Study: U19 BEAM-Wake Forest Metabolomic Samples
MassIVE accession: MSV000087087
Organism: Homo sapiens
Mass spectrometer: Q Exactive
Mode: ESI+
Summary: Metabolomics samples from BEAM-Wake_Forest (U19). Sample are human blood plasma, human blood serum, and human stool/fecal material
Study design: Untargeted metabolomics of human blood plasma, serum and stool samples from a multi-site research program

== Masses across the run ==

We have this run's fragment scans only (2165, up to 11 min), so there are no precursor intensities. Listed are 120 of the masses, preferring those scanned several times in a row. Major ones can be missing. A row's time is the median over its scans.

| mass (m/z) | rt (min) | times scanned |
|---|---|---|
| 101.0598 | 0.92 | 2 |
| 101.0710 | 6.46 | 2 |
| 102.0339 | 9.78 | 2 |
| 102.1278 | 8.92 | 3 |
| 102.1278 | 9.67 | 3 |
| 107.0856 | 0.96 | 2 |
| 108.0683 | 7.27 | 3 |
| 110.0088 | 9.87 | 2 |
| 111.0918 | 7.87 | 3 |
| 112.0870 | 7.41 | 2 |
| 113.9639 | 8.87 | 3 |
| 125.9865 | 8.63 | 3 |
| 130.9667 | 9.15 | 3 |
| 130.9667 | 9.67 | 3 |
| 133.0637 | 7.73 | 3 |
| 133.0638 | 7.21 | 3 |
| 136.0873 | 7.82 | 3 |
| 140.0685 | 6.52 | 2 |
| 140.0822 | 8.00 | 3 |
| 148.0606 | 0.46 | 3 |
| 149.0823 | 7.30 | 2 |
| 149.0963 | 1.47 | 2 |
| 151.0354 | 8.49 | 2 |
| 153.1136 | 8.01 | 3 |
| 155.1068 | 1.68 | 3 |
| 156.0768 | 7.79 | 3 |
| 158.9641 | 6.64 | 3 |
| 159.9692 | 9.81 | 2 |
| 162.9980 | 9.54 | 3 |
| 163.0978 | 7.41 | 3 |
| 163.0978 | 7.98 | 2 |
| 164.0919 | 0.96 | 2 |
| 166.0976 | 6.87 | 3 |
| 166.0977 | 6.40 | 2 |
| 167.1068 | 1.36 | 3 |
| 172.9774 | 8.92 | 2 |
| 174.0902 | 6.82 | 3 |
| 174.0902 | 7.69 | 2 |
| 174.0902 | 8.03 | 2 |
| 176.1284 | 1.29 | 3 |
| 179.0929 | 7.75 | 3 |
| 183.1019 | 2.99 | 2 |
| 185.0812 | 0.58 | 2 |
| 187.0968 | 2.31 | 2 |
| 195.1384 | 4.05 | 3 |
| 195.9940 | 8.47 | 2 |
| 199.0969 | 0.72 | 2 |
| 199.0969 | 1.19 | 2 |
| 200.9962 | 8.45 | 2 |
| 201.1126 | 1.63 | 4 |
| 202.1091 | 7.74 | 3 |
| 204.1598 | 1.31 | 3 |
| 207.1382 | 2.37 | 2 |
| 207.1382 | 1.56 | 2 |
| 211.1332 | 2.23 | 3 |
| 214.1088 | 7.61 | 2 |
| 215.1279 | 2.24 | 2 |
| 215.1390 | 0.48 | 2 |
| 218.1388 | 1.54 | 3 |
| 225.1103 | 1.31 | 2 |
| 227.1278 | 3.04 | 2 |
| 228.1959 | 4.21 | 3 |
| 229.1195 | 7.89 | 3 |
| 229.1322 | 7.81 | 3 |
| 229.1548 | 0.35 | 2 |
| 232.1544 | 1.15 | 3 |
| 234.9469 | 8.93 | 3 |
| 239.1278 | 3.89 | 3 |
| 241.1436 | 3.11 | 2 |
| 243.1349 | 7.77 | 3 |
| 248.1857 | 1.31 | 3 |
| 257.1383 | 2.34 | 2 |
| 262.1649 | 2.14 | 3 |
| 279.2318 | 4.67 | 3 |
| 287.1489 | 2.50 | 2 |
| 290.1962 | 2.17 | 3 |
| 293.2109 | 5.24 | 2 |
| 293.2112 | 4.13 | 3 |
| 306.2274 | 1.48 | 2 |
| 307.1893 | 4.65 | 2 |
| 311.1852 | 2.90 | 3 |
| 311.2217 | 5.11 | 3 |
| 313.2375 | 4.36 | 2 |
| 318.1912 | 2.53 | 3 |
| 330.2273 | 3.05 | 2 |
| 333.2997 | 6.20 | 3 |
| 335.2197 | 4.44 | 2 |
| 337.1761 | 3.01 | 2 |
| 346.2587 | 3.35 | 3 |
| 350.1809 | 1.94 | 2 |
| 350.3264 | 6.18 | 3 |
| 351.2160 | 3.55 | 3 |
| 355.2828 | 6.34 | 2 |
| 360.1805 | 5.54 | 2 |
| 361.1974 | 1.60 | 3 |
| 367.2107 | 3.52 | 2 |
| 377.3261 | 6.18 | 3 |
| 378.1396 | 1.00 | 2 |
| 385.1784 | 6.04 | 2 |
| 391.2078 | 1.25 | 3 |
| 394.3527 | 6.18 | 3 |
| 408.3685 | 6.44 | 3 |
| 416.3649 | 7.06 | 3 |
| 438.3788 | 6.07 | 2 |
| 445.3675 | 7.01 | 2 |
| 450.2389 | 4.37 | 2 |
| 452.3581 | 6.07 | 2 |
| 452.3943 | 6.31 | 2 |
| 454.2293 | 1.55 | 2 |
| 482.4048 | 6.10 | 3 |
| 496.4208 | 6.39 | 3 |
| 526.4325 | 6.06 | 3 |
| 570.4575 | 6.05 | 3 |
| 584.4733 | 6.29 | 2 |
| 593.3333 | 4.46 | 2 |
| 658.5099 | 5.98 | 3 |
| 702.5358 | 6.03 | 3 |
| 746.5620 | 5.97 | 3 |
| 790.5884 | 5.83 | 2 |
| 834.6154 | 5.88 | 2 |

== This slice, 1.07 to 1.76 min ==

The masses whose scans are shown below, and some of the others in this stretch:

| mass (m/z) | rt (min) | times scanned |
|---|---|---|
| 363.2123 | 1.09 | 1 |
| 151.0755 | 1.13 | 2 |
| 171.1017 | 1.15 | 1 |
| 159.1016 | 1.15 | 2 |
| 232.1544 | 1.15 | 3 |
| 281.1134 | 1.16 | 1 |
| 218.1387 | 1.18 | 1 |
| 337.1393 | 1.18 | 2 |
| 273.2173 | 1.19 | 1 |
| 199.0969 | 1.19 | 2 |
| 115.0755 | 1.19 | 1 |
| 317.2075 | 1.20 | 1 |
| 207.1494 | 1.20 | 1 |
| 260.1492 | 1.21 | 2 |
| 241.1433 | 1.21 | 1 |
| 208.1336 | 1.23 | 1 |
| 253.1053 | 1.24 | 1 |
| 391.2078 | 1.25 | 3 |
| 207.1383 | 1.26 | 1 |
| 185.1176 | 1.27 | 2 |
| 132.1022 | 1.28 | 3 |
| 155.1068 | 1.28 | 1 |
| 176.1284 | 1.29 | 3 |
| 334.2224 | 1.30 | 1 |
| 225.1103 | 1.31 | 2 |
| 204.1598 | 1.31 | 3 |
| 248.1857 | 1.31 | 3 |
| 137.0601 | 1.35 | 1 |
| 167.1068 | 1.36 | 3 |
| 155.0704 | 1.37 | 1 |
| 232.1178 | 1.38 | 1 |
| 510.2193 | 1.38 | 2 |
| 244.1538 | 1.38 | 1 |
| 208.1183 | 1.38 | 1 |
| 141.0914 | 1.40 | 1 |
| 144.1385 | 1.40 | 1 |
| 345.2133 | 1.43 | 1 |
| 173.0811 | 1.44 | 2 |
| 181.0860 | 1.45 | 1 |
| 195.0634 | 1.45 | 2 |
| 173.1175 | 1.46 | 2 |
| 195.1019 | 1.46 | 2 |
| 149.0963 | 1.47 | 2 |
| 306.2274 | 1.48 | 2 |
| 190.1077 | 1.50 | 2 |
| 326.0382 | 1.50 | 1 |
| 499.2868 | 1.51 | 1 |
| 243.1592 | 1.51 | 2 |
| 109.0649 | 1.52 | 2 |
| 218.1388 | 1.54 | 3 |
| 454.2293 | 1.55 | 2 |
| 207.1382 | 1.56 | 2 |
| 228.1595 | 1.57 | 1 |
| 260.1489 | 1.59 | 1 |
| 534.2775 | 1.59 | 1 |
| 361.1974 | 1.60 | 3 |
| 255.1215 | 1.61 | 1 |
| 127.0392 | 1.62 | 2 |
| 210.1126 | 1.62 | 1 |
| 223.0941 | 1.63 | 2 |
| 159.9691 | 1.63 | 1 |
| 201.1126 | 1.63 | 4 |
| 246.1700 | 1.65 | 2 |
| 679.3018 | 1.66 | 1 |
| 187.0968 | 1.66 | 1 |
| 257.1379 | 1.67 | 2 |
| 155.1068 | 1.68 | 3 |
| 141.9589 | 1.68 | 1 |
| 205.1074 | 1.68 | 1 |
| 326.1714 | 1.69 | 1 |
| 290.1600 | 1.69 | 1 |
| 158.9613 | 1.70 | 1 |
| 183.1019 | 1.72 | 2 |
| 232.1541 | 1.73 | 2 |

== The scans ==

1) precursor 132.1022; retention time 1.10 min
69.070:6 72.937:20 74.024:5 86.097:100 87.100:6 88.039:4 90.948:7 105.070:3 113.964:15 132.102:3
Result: Assigned ions: 86.097 C5H12N+, 74.024 C2H4NO2+, 69.070 C5H9+. Likely formula C6H13NO2 ([M+H]+, ion C6H14NO2+). Class: Carboxylic acids and derivatives.
Structure candidates for C6H13NO2 [M+H]+, most likely first: Leucine, CC(C)CC(N)C(=O)O, p=0.22; Isoleucine, CCC(C)C(N)C(=O)O, p=0.12; Norleucine, CCCCC(N)C(=O)O, p=0.05; other, p=0.61

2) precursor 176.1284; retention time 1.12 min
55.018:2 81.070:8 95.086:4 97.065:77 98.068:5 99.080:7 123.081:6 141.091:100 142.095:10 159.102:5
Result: Assigned ions: 141.091 C8H13O2+, 97.065 C6H9O+, 81.070 C6H9+. Likely formula C8H14O3 ([M+NH4]+, ion C8H18NO3+).
Structure candidates for C8H14O3 [M+NH4]+, most likely first: 5-ethyl-5-[(1R)-1-hydroxyethyl]oxolan-2-one, CCC1(C(C)O)CCC(=O)O1, p=0.05; 4-ethyl-5-oxohexanoic acid, CCC(CCC(=O)O)C(C)=O, p=0.05; 6-(1-hydroxyethyl)-5-methyloxan-2-one, CC(O)C1OC(=O)CCC1C, p=0.04; other, p=0.86

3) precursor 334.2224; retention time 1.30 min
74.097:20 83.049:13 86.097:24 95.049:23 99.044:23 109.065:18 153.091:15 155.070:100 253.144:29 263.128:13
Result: Fragment formulas: 253.144 C14H21O4+, 155.070 C8H11O3+, 99.044 C5H7O2+, 86.097 C5H12N+. Tentative composition C16H32NO6+.

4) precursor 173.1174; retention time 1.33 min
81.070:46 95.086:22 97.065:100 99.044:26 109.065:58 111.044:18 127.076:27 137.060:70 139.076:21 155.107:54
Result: Fragments: 155.107 C9H15O2+, 109.065 C7H9O+, 97.065 C6H9O+, 81.070 C6H9+. Likely formula C9H16O3 ([M+H]+, ion C9H17O3+).

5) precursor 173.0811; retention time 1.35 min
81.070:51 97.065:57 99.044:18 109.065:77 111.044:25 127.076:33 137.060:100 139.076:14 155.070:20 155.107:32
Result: Fragment formulas: 137.060 C8H9O2+, 127.076 C7H11O2+, 111.044 C6H7O2+, 109.065 C7H9O+, 97.065 C6H9O+, 81.070 C6H9+. Ion formula C8H13O4+; adduct and structure open.

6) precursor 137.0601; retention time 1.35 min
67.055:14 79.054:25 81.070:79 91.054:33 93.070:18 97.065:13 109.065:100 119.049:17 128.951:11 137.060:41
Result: Assigned ions: 119.049 C8H7O+, 109.065 C7H9O+, 93.070 C7H9+, 91.054 C7H7+, 81.070 C6H9+, 79.054 C6H7+. Ion formula C8H9O2+; adduct and structure open.

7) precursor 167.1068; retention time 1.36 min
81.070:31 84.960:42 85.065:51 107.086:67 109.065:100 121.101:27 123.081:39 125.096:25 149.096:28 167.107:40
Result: Peaks explained: 109.065 C7H9O+, 107.086 C8H11+. Level 4: C10H15O2+.

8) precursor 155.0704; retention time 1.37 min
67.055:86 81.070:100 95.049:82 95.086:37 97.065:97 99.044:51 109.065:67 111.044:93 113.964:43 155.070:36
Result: Assigned ions: 111.044 C6H7O2+, 97.065 C6H9O+, 81.070 C6H9+, 67.055 C5H7+. Ion formula C8H11O3+; adduct and structure open.

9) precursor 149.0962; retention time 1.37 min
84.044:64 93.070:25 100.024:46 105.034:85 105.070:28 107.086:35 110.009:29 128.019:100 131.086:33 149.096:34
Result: Ion formula C10H13O+; adduct and structure open.

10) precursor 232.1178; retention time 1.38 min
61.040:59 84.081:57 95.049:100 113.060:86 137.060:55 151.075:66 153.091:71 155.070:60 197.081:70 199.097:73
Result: Assigned product ions: 197.081 C10H13O4+, 155.070 C8H11O3+, 153.091 C9H13O2+, 151.075 C9H11O2+, 113.060 C6H9O2+, 95.049 C6H7O+. Tentative composition C10H18NO5+.

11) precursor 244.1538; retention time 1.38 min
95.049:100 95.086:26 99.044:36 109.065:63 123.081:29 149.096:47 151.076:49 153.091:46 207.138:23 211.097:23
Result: Tentative composition C12H22NO4+. A better scan would help confirm this.

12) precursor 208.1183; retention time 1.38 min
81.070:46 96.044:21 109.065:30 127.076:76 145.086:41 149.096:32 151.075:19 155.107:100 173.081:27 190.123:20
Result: Fragment formulas: 127.076 C7H11O2+, 81.070 C6H9+. Ion formula C8H18NO5+; adduct and structure open.

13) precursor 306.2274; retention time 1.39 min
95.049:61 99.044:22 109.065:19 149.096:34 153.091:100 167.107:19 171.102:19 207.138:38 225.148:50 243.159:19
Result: Fragments: 225.148 C13H21O3+, 153.091 C9H13O2+, 95.049 C6H7O+. Tentative composition C15H32NO5+.

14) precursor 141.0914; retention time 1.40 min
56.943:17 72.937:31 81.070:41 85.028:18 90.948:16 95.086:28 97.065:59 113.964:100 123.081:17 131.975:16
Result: Assigned product ions: 123.081 C8H11O+, 97.065 C6H9O+, 95.086 C7H11+, 85.028 C4H5O2+, 81.070 C6H9+. Ion formula C8H13O2+; adduct and structure open. Much of the strong signal is not assigned to this ion.

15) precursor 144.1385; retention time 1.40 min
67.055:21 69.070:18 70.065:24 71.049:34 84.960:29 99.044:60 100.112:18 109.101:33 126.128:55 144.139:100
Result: Fragment formulas: 126.128 C8H16N+, 109.101 C8H13+, 71.049 C4H7O+, 70.065 C4H8N+, 69.070 C5H9+, 67.055 C5H7+. Likely formula C8H17NO ([M+H]+, ion C8H18NO+).

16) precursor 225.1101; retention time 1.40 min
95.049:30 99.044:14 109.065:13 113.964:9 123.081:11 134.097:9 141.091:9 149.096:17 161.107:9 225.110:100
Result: Likely formula C10H18O4 ([M+Na]+, ion C10H18NaO4+). A better scan would help confirm this.

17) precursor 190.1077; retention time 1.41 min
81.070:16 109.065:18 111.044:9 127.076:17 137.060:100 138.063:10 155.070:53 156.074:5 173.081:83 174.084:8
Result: Assigned ions: 173.081 C8H13O4+, 155.070 C8H11O3+, 137.060 C8H9O2+, 109.065 C7H9O+. Likely formula C8H12O4 ([M+NH4]+, ion C8H16NO4+).

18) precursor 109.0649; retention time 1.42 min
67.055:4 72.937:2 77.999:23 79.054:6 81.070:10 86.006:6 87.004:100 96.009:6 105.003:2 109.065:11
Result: Ion formula C7H9O+; adduct and structure open. Another ion of the same compound would help confirm this. Much of the strong signal is not assigned to this ion.

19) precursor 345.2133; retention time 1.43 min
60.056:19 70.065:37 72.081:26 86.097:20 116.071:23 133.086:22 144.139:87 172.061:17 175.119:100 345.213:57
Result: Tentative composition C15H29N4O5+. A better scan would help confirm this.

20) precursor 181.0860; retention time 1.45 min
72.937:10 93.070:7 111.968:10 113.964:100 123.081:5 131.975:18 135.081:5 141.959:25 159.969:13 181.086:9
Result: Tentative composition C10H13O3+. Much of the strong signal is not assigned to this ion.

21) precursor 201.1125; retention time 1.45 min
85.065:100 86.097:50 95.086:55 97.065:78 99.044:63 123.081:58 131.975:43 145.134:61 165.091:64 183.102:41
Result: Precursor loses H2O to 183.102, 2 H2O to 165.091. Low-mass fragments fit 123.081 C8H11O+, 99.044 C5H7O2+, 97.065 C6H9O+, 95.086 C7H11+, 85.065 C5H9O+.

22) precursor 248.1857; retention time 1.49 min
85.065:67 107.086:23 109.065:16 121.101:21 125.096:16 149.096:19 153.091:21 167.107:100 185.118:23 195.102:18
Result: Fragments: 185.118 C10H17O3+, 167.107 C10H15O2+, 153.091 C9H13O2+, 121.101 C9H13+, 107.086 C8H11+, 85.065 C5H9O+. Likely formula C12H22O4 ([M+NH4]+, ion C12H26NO4+).

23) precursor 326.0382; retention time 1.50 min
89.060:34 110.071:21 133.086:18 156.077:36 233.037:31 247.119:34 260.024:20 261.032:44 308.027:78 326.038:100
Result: Likely Urothion, CSc1c(C(O)CO)sc2nc3nc(N)[nH]c(=O)c3nc12 (C11H11N5O3S2, [M+H]+).
Structure candidates for C11H11N5O3S2 [M+H]+, most likely first: Urothion, CSc1c(C(O)CO)sc2nc3nc(N)[nH]c(=O)c3nc12, p=0.71; other, p=0.29

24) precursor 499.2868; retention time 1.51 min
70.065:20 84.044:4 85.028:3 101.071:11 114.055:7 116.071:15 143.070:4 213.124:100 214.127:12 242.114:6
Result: Low-mass fragments fit 116.071 C5H10NO2+, 114.055 C5H8NO2+, 101.071 C4H9N2O+, 70.065 C4H8N+.

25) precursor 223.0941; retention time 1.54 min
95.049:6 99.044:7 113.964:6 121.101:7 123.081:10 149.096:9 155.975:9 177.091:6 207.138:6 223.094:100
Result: Assigned product ions: 149.096 C10H13O+, 123.081 C8H11O+, 121.101 C9H13+, 99.044 C5H7O2+. Tentative composition C10H16NaO4+.

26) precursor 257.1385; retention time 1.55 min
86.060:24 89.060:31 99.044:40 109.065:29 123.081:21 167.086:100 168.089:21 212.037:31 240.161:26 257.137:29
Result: Low-mass fragments fit 123.081 C8H11O+, 109.065 C7H9O+, 99.044 C5H7O2+, 89.060 C4H9O2+, 86.060 C4H8NO+.

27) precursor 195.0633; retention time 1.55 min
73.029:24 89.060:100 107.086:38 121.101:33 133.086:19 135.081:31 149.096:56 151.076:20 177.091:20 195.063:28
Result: Comes out with scan 17, and the two masses fit one molecule, C8H12O4, as [M+NH4]+ there and [M+Na]+ here. So this ion is probably C8H12NaO4+.

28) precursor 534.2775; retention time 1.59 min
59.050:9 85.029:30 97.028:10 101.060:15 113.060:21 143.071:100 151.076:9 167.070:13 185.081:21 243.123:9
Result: Peaks explained: 185.081 C9H13O4+, 143.071 C7H11O3+, 113.060 C6H9O2+, 85.029 C4H5O2+. Tentative composition C21H44NO14+.

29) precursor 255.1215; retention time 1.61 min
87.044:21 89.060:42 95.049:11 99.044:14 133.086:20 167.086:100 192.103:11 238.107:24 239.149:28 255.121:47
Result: Low-mass fragments fit 133.086 C6H13O3+, 99.044 C5H7O2+, 95.049 C6H7O+, 89.060 C4H9O2+, 87.044 C4H7O2+.

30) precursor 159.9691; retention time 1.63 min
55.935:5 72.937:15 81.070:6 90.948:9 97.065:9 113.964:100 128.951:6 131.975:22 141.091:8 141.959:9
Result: Likely inorganic or metal-containing ion.

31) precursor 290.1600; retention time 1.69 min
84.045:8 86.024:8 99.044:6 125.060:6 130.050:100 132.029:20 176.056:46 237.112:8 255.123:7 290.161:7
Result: Assigned product ions: 176.056 C6H10NO5+, 132.029 C4H6NO4+, 130.050 C5H8NO3+, 86.024 C3H4NO2+. Tentative composition C13H24NO6+.

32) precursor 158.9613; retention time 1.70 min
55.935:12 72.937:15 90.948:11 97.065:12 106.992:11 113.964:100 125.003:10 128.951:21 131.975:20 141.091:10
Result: Likely salt cluster ion.

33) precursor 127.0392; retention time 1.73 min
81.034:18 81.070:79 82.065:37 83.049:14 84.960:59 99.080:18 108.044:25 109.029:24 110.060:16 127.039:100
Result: Tentative composition C6H7O3+. A better scan would help confirm this. Much of the strong signal is not assigned to this ion.

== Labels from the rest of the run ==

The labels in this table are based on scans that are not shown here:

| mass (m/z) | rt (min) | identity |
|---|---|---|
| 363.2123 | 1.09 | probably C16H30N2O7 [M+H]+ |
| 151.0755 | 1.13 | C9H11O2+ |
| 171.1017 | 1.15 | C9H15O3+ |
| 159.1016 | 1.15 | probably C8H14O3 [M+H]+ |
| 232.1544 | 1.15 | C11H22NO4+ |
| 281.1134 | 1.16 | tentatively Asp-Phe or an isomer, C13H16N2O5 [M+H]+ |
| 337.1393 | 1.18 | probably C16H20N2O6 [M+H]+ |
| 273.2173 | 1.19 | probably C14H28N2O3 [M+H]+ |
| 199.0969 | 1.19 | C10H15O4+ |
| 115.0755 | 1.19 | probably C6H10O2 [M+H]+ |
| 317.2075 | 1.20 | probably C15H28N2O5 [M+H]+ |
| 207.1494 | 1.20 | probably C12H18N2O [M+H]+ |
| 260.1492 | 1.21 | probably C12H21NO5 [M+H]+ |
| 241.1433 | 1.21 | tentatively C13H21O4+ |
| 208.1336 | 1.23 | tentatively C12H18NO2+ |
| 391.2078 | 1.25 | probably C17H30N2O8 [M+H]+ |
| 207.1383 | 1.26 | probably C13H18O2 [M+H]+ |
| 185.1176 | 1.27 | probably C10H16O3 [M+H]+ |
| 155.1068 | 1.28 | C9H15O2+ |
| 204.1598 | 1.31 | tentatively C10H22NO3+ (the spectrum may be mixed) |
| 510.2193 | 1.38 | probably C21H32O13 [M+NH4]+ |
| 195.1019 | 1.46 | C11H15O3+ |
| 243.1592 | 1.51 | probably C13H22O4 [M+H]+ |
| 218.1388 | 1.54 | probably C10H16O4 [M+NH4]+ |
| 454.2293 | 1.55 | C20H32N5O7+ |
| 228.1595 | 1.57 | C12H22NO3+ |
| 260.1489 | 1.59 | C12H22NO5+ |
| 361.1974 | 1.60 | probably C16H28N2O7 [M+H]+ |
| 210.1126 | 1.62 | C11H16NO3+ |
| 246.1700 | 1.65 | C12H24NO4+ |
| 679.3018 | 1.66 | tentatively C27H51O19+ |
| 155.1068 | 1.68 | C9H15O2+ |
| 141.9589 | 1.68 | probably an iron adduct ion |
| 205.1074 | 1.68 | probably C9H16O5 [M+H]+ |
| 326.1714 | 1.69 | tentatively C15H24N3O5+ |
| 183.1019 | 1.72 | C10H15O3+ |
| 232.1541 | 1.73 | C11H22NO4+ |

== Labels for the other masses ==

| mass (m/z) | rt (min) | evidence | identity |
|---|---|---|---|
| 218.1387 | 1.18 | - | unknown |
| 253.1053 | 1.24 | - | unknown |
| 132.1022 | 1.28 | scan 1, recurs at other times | probably C6H13NO2 [M+H]+ (perhaps background, or a peak's tail) |
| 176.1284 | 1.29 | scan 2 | probably C8H14O3 [M+NH4]+ |
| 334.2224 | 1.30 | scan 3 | tentatively C16H32NO6+ |
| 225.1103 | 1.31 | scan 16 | probably C10H18O4 [M+Na]+ |
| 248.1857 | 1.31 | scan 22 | probably C12H22O4 [M+NH4]+ |
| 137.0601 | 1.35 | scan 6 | C8H9O2+ |
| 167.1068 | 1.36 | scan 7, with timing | probably [M+H-2H2O]+ of the molecule that gives 225.1103 (C10H18O4) |
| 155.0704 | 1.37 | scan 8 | C8H11O3+ |
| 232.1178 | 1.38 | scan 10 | tentatively C10H18NO5+ |
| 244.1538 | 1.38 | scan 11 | tentatively C12H22NO4+ |
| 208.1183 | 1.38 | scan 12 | C8H18NO5+ |
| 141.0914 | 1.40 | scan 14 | probably C8H13O2+ (the spectrum may be mixed) |
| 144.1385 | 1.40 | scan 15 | probably C8H17NO [M+H]+ |
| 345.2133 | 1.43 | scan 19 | tentatively C15H29N4O5+ |
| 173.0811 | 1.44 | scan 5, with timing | probably [M+H]+ of the molecule that gives 190.1077 (C8H12O4) |
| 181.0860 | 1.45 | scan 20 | tentatively C10H13O3+ (the spectrum may be mixed) |
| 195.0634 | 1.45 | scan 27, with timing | probably [M+Na]+ of the molecule that gives 190.1077 (C8H12O4) |
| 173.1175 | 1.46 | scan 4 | probably C9H16O3 [M+H]+ |
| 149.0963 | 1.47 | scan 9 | probably C10H13O+ |
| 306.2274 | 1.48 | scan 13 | tentatively C15H32NO5+ |
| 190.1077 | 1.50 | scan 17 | probably C8H12O4 [M+NH4]+ |
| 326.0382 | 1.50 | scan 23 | likely Urothion, C11H11N5O3S2 [M+H]+ |
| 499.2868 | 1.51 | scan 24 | unknown |
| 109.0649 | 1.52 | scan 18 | probably C7H9O+ (the spectrum may be mixed) |
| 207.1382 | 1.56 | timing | probably [M+H-2H2O]+ of the molecule that gives 243.1592 (C13H22O4) |
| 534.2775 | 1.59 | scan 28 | tentatively C21H44NO14+ |
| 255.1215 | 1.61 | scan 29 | unknown |
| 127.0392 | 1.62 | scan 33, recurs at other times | tentatively C6H7O3+ (the spectrum may be mixed) (perhaps background, or a peak's tail) |
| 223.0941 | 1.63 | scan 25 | tentatively C10H16NaO4+ |
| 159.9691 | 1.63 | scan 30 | probably an inorganic or metal-containing ion |
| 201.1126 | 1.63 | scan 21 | unknown |
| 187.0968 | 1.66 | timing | probably [M+H-H2O]+ of the molecule that gives 205.1074 (C9H16O5) |
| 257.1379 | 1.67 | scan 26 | unknown |
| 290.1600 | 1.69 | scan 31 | tentatively C13H24NO6+ |
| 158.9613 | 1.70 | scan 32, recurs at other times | probably a salt cluster ion (perhaps background, or a peak's tail) |

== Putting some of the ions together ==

- At 1.31 min, 2 masses probably come from one molecule, C10H18O4: 225.1103 [M+Na]+ and 167.1068 [M+H-2H2O]+.
- At 1.50 min, 3 masses probably come from one molecule, C8H12O4: 190.1077 [M+NH4]+, 173.0811 [M+H]+ and 195.0634 [M+Na]+.
- At 1.51 min, 2 masses probably come from one molecule, C13H22O4: 243.1592 [M+H]+ and 207.1382 [M+H-2H2O]+.
- At 1.68 min, 2 masses probably come from one molecule, C9H16O5: 205.1074 [M+H]+ and 187.0968 [M+H-H2O]+.